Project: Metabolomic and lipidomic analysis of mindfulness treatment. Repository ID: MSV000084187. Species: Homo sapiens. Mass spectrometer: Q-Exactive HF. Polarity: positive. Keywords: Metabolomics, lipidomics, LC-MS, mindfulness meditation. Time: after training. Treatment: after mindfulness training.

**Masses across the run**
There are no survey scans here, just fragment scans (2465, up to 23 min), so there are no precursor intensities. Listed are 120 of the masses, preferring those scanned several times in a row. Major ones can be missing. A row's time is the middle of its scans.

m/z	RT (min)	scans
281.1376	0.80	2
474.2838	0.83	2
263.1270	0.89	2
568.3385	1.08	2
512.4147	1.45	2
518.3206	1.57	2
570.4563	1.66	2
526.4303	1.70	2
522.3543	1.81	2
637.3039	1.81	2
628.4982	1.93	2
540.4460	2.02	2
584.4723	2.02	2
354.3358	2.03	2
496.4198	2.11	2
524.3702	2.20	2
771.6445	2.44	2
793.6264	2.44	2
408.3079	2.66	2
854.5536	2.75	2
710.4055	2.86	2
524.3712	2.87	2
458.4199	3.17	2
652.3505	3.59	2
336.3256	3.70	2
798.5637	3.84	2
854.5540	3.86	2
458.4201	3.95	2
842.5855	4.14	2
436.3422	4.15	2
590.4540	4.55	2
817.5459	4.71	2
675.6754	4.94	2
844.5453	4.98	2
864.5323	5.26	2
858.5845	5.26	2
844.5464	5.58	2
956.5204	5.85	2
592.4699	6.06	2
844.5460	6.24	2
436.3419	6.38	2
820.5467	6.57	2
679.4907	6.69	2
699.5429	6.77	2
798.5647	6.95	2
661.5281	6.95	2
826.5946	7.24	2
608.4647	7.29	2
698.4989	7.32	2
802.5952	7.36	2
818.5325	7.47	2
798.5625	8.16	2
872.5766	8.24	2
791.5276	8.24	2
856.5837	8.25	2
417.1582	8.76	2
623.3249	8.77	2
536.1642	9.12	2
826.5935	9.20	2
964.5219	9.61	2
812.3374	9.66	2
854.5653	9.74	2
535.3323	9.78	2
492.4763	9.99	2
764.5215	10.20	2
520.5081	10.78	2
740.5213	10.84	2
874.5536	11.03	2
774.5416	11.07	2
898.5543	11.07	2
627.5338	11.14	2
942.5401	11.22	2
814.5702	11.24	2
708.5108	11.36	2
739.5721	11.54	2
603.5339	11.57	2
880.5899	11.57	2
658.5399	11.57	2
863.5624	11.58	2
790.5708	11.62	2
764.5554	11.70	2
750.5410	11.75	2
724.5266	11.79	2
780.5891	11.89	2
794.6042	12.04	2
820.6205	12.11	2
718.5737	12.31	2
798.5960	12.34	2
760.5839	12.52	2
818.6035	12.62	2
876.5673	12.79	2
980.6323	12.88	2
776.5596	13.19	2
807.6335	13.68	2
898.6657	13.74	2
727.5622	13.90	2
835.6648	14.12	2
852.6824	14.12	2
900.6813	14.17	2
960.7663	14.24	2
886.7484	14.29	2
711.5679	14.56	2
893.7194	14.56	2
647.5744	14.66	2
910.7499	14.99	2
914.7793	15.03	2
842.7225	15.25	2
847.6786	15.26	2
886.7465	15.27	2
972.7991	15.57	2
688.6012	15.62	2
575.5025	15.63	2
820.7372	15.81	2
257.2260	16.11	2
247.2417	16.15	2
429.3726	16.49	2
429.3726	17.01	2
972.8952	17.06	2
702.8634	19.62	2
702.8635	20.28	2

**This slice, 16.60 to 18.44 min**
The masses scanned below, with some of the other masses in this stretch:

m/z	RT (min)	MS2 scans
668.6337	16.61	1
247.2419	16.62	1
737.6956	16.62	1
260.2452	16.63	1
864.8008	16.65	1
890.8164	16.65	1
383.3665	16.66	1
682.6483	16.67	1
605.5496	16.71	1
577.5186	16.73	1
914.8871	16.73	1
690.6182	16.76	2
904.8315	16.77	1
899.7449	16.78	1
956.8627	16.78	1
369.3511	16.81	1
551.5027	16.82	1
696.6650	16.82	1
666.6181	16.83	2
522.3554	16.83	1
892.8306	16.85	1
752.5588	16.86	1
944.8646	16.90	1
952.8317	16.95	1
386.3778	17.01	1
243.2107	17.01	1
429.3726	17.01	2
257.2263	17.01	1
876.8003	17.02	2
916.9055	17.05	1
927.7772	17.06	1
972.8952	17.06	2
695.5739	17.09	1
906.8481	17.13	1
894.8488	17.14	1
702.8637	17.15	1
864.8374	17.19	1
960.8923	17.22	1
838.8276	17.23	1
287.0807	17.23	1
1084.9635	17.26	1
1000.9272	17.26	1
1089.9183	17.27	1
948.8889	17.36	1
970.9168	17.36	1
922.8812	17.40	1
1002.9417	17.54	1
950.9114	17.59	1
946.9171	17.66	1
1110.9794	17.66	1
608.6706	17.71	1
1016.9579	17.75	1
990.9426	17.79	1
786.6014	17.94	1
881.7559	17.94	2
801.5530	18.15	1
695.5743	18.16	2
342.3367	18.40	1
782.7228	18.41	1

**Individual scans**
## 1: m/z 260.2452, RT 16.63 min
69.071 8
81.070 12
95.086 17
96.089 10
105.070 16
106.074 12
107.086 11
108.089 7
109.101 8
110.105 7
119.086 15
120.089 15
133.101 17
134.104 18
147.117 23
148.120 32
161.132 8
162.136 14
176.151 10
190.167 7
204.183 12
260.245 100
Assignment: Losses from the precursor: C4H8 to 204.183.

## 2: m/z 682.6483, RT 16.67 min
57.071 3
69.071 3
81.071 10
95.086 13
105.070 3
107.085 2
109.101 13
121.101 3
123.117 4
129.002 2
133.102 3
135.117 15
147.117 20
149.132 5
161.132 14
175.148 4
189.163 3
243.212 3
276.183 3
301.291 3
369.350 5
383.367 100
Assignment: [M+NH4]+ of C46H80O2; probably SE 28:1/18:1, CCCCCCCCC=CCCCCCCCC(=O)OC1CCC2(C)C(=CCC3C2CCC2(C)C(C(C)CCC(C)C(C)C)CCC32)C1 or a near isomer. Estimated probability 0.89. Class: Steroids and steroid derivatives.
Possible structures for C46H80O2 [M+NH4]+ (probability):
- SE 28:1/18:1, CCCCCCCCC=CCCCCCCCC(=O)OC1CCC2(C)C(=CCC3C2CCC2(C)C(C(C)CCC(C)C(C)C)CCC32)C1: 0.11
- CCCCCCCCCC=CCCCCCC(=O)OC1CCC2(C)C(=CCC3C2CCC2(C)C(C(C)CCC(CC)C(C)C)CCC32)C1: 0.04
- not listed: 0.85
Annotated peaks:
- 383.367 C28H47+
- 175.148 C13H19+
- 161.132 C12H17+
- 149.132 C11H17+
- 147.117 C11H15+
- 135.117 C10H15+
- 123.117 C9H15+
- 109.101 C8H13+
- 95.086 C7H11+
- 81.071 C6H9+

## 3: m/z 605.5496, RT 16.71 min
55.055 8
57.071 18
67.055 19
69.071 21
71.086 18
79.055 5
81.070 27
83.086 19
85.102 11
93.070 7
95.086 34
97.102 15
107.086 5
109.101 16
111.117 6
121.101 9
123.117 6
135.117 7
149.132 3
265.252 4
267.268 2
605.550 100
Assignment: C39H73O4+; most likely C39H74O5 as [M+H-H2O]+. No structure assigned. Estimated probability 0.97. Class: Glycerolipids.
Annotated peaks:
- 605.550 C39H73O4+ (precursor)
- 265.252 C18H33O+
- 149.132 C11H17+
- 135.117 C10H15+
- 123.117 C9H15+
- 121.101 C9H13+
- 111.117 C8H15+
- 109.101 C8H13+
- 107.086 C8H11+
- 97.102 C7H13+
- 95.086 C7H11+
- 93.070 C7H9+
- 85.102 C6H13+
- 83.086 C6H11+
- 81.070 C6H9+
- 79.055 C6H7+
- 71.086 C5H11+
- 69.071 C5H9+
- 67.055 C5H7+
- 57.071 C4H9+
- 55.055 C4H7+

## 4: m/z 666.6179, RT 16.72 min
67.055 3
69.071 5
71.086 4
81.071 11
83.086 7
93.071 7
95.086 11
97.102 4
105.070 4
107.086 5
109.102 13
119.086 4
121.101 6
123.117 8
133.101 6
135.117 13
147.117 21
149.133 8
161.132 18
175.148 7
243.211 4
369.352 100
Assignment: CE 18:2, C45H76O2, [M+NH4]+; cholesteryl ester by its class-specific fragments.
Annotated peaks:
- 369.352 C27H45+
- 175.148 C13H19+
- 161.132 C12H17+
- 149.133 C11H17+
- 147.117 C11H15+
- 135.117 C10H15+
- 133.101 C10H13+
- 123.117 C9H15+
- 121.101 C9H13+
- 109.102 C8H13+
- 107.086 C8H11+
- 105.070 C8H9+
- 95.086 C7H11+
- 93.071 C7H9+
- 83.086 C6H11+
- 81.071 C6H9+
- 69.071 C5H9+

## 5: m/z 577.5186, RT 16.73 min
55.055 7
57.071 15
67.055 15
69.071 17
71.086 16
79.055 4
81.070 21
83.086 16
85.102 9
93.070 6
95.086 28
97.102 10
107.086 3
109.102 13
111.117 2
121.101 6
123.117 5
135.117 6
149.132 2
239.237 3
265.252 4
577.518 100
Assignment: The ion is C37H69O4+. Estimated probability 1.00. Class: Glycerolipids.
Annotated peaks:
- 577.518 C37H69O4+ (precursor)
- 239.237 C16H31O+
- 149.132 C11H17+
- 135.117 C10H15+
- 123.117 C9H15+
- 121.101 C9H13+
- 111.117 C8H15+
- 109.102 C8H13+
- 107.086 C8H11+
- 97.102 C7H13+
- 95.086 C7H11+
- 93.070 C7H9+
- 85.102 C6H13+
- 83.086 C6H11+
- 81.070 C6H9+
- 79.055 C6H7+
- 71.086 C5H11+
- 69.071 C5H9+
- 67.055 C5H7+
- 57.071 C4H9+
- 55.055 C4H7+

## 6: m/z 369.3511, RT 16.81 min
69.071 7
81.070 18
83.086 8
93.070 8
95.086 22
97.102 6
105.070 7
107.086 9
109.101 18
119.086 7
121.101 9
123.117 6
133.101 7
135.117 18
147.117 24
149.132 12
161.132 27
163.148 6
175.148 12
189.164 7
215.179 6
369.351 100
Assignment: The ion is C27H45+. Estimated probability 1.00. Class: Steroids and steroid derivatives. May be an in-source fragment.
Annotated peaks:
- 369.351 C27H45+ (precursor)
- 215.179 C16H23+
- 189.164 C14H21+
- 175.148 C13H19+
- 163.148 C12H19+
- 161.132 C12H17+
- 149.132 C11H17+
- 147.117 C11H15+
- 135.117 C10H15+
- 133.101 C10H13+
- 123.117 C9H15+
- 121.101 C9H13+
- 119.086 C9H11+
- 109.101 C8H13+
- 107.086 C8H11+
- 105.070 C8H9+
- 97.102 C7H13+
- 95.086 C7H11+
- 93.070 C7H9+
- 83.086 C6H11+
- 81.070 C6H9+
- 69.071 C5H9+

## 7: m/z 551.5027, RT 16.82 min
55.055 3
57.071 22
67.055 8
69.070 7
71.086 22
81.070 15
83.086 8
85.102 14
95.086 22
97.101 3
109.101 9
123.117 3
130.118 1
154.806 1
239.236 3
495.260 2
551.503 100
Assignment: The ion is C35H67O4+. Estimated probability 1.00. Class: Glycerolipids.
Annotated peaks:
- 551.503 C35H67O4+ (precursor)
- 123.117 C9H15+
- 109.101 C8H13+
- 97.101 C7H13+
- 95.086 C7H11+
- 85.102 C6H13+
- 83.086 C6H11+
- 81.070 C6H9+
- 71.086 C5H11+
- 69.070 C5H9+
- 67.055 C5H7+
- 57.071 C4H9+
- 55.055 C4H7+

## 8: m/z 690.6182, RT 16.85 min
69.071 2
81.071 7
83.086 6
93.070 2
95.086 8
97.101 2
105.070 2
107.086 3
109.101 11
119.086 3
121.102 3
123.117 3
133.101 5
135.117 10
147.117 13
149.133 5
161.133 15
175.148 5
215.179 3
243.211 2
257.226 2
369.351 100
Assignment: [M+NH4]+ of CE 20:4, C47H76O2 (rule-based lipid annotation). Double-bond position and branching are not determined.
Annotated peaks:
- 369.351 C27H45+
- 175.148 C13H19+
- 161.133 C12H17+
- 149.133 C11H17+
- 147.117 C11H15+
- 135.117 C10H15+
- 133.101 C10H13+
- 109.101 C8H13+
- 95.086 C7H11+
- 83.086 C6H11+
- 81.071 C6H9+

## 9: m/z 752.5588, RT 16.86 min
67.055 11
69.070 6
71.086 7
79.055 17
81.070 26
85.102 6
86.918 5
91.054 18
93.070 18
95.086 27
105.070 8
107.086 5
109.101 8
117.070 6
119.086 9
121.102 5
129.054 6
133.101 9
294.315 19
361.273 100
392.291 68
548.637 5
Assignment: The ion is C43H79NO7P+.

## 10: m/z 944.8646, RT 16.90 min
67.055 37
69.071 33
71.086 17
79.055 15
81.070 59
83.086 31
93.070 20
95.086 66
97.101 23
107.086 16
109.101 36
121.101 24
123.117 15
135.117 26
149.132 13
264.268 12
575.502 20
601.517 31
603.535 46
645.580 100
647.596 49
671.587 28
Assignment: The ion is C60H114NO6+. Estimated probability 0.99. Class: Glycerolipids.
Annotated peaks:
- 671.587 C43H77NO4+•
- 603.535 C39H71O4+
- 575.502 C37H67O4+
- 149.132 C11H17+
- 135.117 C10H15+
- 123.117 C9H15+
- 121.101 C9H13+
- 109.101 C8H13+
- 107.086 C8H11+
- 97.101 C7H13+
- 95.086 C7H11+
- 93.070 C7H9+
- 83.086 C6H11+
- 81.070 C6H9+
- 79.055 C6H7+
- 71.086 C5H11+
- 69.071 C5H9+
- 67.055 C5H7+

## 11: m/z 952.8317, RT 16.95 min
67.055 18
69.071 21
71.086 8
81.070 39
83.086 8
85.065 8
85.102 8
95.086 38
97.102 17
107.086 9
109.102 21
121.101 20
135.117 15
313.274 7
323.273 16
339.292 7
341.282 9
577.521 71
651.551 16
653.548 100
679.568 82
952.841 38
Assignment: Level 3: TG 58:6 | C61H106O6 | [M+NH4]+. Only the total of carbons and double bonds is known.
Annotated peaks:
- 952.841 C61H110NO6+ (precursor)
- 679.568 C45H75O4+
- 577.521 C37H69O4+
- 339.292 C21H39O3+
- 323.273 C24H35+
- 313.274 C19H37O3+
- 135.117 C10H15+
- 121.101 C9H13+
- 109.102 C8H13+
- 107.086 C8H11+
- 97.102 C7H13+
- 95.086 C7H11+
- 85.102 C6H13+
- 85.065 C5H9O+
- 83.086 C6H11+
- 81.070 C6H9+
- 71.086 C5H11+
- 69.071 C5H9+
- 67.055 C5H7+

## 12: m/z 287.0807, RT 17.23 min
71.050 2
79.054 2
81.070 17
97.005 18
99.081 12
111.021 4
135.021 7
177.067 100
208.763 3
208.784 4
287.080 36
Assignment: Tentatively CCC1(COP(C)(=O)OC)COP(C)(=O)OC1 or a related isomer (C9H20O6P2, [M+H]+). Estimated probability 0.53. Class: Organooxygen compounds.
Possible structures for C9H20O6P2 [M+H]+ (probability):
- CCC1(COP(C)(=O)OC)COP(C)(=O)OC1: 0.46
- not listed: 0.54
Annotated peaks:
- 287.080 C9H21O6P2+ (precursor)
- 177.067 C7H14O3P+
- 135.021 C4H8O3P+
- 99.081 C6H11O+
- 97.005 CH6O3P+
- 81.070 C6H9+

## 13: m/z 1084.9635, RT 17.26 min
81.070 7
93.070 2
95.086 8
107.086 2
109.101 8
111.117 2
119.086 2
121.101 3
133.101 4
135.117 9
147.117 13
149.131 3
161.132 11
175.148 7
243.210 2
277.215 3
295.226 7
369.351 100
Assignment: By mass alone: 161.132 C12H17+, 147.117 C11H15+, 135.117 C10H15+, 109.101 C8H13+, 95.086 C7H11+, 81.070 C6H9+.

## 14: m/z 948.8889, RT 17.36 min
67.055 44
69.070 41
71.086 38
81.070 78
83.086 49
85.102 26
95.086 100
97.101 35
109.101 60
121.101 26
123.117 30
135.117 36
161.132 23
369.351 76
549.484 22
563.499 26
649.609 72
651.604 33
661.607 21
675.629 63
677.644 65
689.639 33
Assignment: C60H118NO6+; most likely C60H114O6 as [M+NH4]+. No structure assigned. Estimated probability 0.87. Class: Glycerolipids.
Annotated peaks:
- 677.644 C44H85O4+
- 675.629 C44H83O4+
- 369.351 C27H45+
- 161.132 C12H17+
- 135.117 C10H15+
- 123.117 C9H15+
- 121.101 C9H13+
- 109.101 C8H13+
- 97.101 C7H13+
- 95.086 C7H11+
- 85.102 C6H13+
- 83.086 C6H11+
- 81.070 C6H9+
- 71.086 C5H11+
- 69.070 C5H9+
- 67.055 C5H7+

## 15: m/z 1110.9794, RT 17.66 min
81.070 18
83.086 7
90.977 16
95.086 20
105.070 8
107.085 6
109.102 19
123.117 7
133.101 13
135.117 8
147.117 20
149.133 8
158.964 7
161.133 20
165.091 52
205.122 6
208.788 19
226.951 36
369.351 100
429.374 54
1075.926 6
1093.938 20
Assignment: By mass alone: 161.133 C12H17+, 149.133 C11H17+, 147.117 C11H15+, 135.117 C10H15+, 123.117 C9H15+, 109.102 C8H13+, 107.085 C8H11+, 105.070 C8H9+, 95.086 C7H11+, 83.086 C6H11+, 81.070 C6H9+.

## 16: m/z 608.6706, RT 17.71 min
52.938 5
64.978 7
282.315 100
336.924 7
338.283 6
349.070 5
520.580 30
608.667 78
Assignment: Ranked ion formulas (unconfirmed): C41H86NO+ 0.40.

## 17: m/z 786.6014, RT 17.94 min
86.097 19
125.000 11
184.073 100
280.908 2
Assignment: The ion is C44H85NO8P+. Estimated probability 1.00. Class: Glycerophospholipids.
Annotated peaks:
- 184.073 C5H15NO4P+
- 125.000 C2H6O4P+
- 86.097 C5H12N+

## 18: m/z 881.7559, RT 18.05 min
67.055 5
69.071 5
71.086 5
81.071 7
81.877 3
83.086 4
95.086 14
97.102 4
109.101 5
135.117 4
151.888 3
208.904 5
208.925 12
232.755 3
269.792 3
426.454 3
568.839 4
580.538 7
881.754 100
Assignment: By mass alone: 135.117 C10H15+, 109.101 C8H13+, 97.102 C7H13+, 95.086 C7H11+, 83.086 C6H11+, 81.071 C6H9+, 71.086 C5H11+, 69.071 C5H9+.

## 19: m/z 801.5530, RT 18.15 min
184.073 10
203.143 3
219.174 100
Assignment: Best ion formula, uncertain: C48H73N4O6+. Estimated probability 0.64.
Annotated peaks:
- 219.174 C15H23O+

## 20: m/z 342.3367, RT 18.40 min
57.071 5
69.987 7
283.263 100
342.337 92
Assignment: The ion is C21H44NO2+. Estimated probability 0.98. Class: Organonitrogen compounds.
Annotated peaks:
- 342.337 C21H44NO2+ (precursor)
- 283.263 C18H35O2+ loss of C3H9N
- 57.071 C4H9+

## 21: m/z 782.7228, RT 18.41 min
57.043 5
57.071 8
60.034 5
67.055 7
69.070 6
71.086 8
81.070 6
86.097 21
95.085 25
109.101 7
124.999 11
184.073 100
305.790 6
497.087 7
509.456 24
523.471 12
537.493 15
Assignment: By mass alone: 109.101 C8H13+, 95.085 C7H11+, 86.097 C5H12N+, 81.070 C6H9+, 71.086 C5H11+, 69.070 C5H9+, 67.055 C5H7+, 57.071 C4H9+.

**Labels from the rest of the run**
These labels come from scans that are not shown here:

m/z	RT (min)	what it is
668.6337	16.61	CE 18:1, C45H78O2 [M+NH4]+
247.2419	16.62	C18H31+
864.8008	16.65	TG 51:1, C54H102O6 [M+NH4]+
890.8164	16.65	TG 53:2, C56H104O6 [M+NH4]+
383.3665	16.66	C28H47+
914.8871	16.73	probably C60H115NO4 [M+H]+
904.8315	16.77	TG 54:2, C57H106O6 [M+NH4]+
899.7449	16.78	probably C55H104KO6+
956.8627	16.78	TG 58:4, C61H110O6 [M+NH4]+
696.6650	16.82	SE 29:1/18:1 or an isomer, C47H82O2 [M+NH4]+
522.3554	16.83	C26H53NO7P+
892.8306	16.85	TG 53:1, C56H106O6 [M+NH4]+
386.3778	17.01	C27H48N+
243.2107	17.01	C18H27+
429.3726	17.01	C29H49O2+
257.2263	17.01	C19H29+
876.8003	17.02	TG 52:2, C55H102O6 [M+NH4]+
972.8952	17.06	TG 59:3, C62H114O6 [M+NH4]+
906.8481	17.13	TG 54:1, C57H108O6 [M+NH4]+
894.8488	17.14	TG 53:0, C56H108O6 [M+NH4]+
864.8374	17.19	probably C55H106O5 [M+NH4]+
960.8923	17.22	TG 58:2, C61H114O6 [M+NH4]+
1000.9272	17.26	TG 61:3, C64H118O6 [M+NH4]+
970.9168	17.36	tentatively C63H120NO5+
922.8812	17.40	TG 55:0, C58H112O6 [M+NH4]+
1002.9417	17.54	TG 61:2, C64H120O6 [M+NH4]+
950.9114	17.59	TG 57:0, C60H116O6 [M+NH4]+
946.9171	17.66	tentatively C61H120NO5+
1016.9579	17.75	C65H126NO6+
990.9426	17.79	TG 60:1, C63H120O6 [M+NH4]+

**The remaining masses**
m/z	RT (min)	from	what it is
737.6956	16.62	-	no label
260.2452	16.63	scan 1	no label
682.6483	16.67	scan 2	likely SE 28:1/18:1 or an isomer, C46H80O2 [M+NH4]+
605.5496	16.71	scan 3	probably C39H74O5 [M+H-H2O]+
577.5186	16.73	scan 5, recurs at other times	C37H69O4+ (perhaps background, or a peak's tail)
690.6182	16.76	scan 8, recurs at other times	CE 20:4, C47H76O2 [M+NH4]+ (perhaps background, or a peak's tail)
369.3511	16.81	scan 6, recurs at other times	C27H45+ (perhaps background, or a peak's tail)
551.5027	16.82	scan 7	C35H67O4+
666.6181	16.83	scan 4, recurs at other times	CE 18:2, C45H76O2 [M+NH4]+ (perhaps background, or a peak's tail)
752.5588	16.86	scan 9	probably C43H79NO7P+
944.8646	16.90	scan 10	C60H114NO6+
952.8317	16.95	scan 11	TG 58:6, C61H106O6 [M+NH4]+
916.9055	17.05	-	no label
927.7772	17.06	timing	probably [M+K]+ of the molecule that gives 906.8481 (TG 54:1)
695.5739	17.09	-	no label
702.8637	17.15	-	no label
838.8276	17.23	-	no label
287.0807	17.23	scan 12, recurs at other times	tentatively CCC1(COP(C)(=O)OC)COP(C)(=O)OC1 or an isomer, C9H20O6P2 [M+H]+, usually a lab contaminant (perhaps background, or a peak's tail)
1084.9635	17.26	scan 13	no label
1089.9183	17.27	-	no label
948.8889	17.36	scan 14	probably C60H114O6 [M+NH4]+
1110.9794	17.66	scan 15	no label
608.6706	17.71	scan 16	no label
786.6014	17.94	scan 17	C44H85NO8P+
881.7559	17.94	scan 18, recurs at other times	no label (perhaps background, or a peak's tail)
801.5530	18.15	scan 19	tentatively C48H73N4O6+
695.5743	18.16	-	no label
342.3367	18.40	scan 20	C21H44NO2+
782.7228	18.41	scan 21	no label

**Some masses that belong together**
- At 17.13 min, 2 masses probably come from one molecule, TG 54:1 (C57H108O6): 906.8481 [M+NH4]+ and 927.7772 [M+K]+.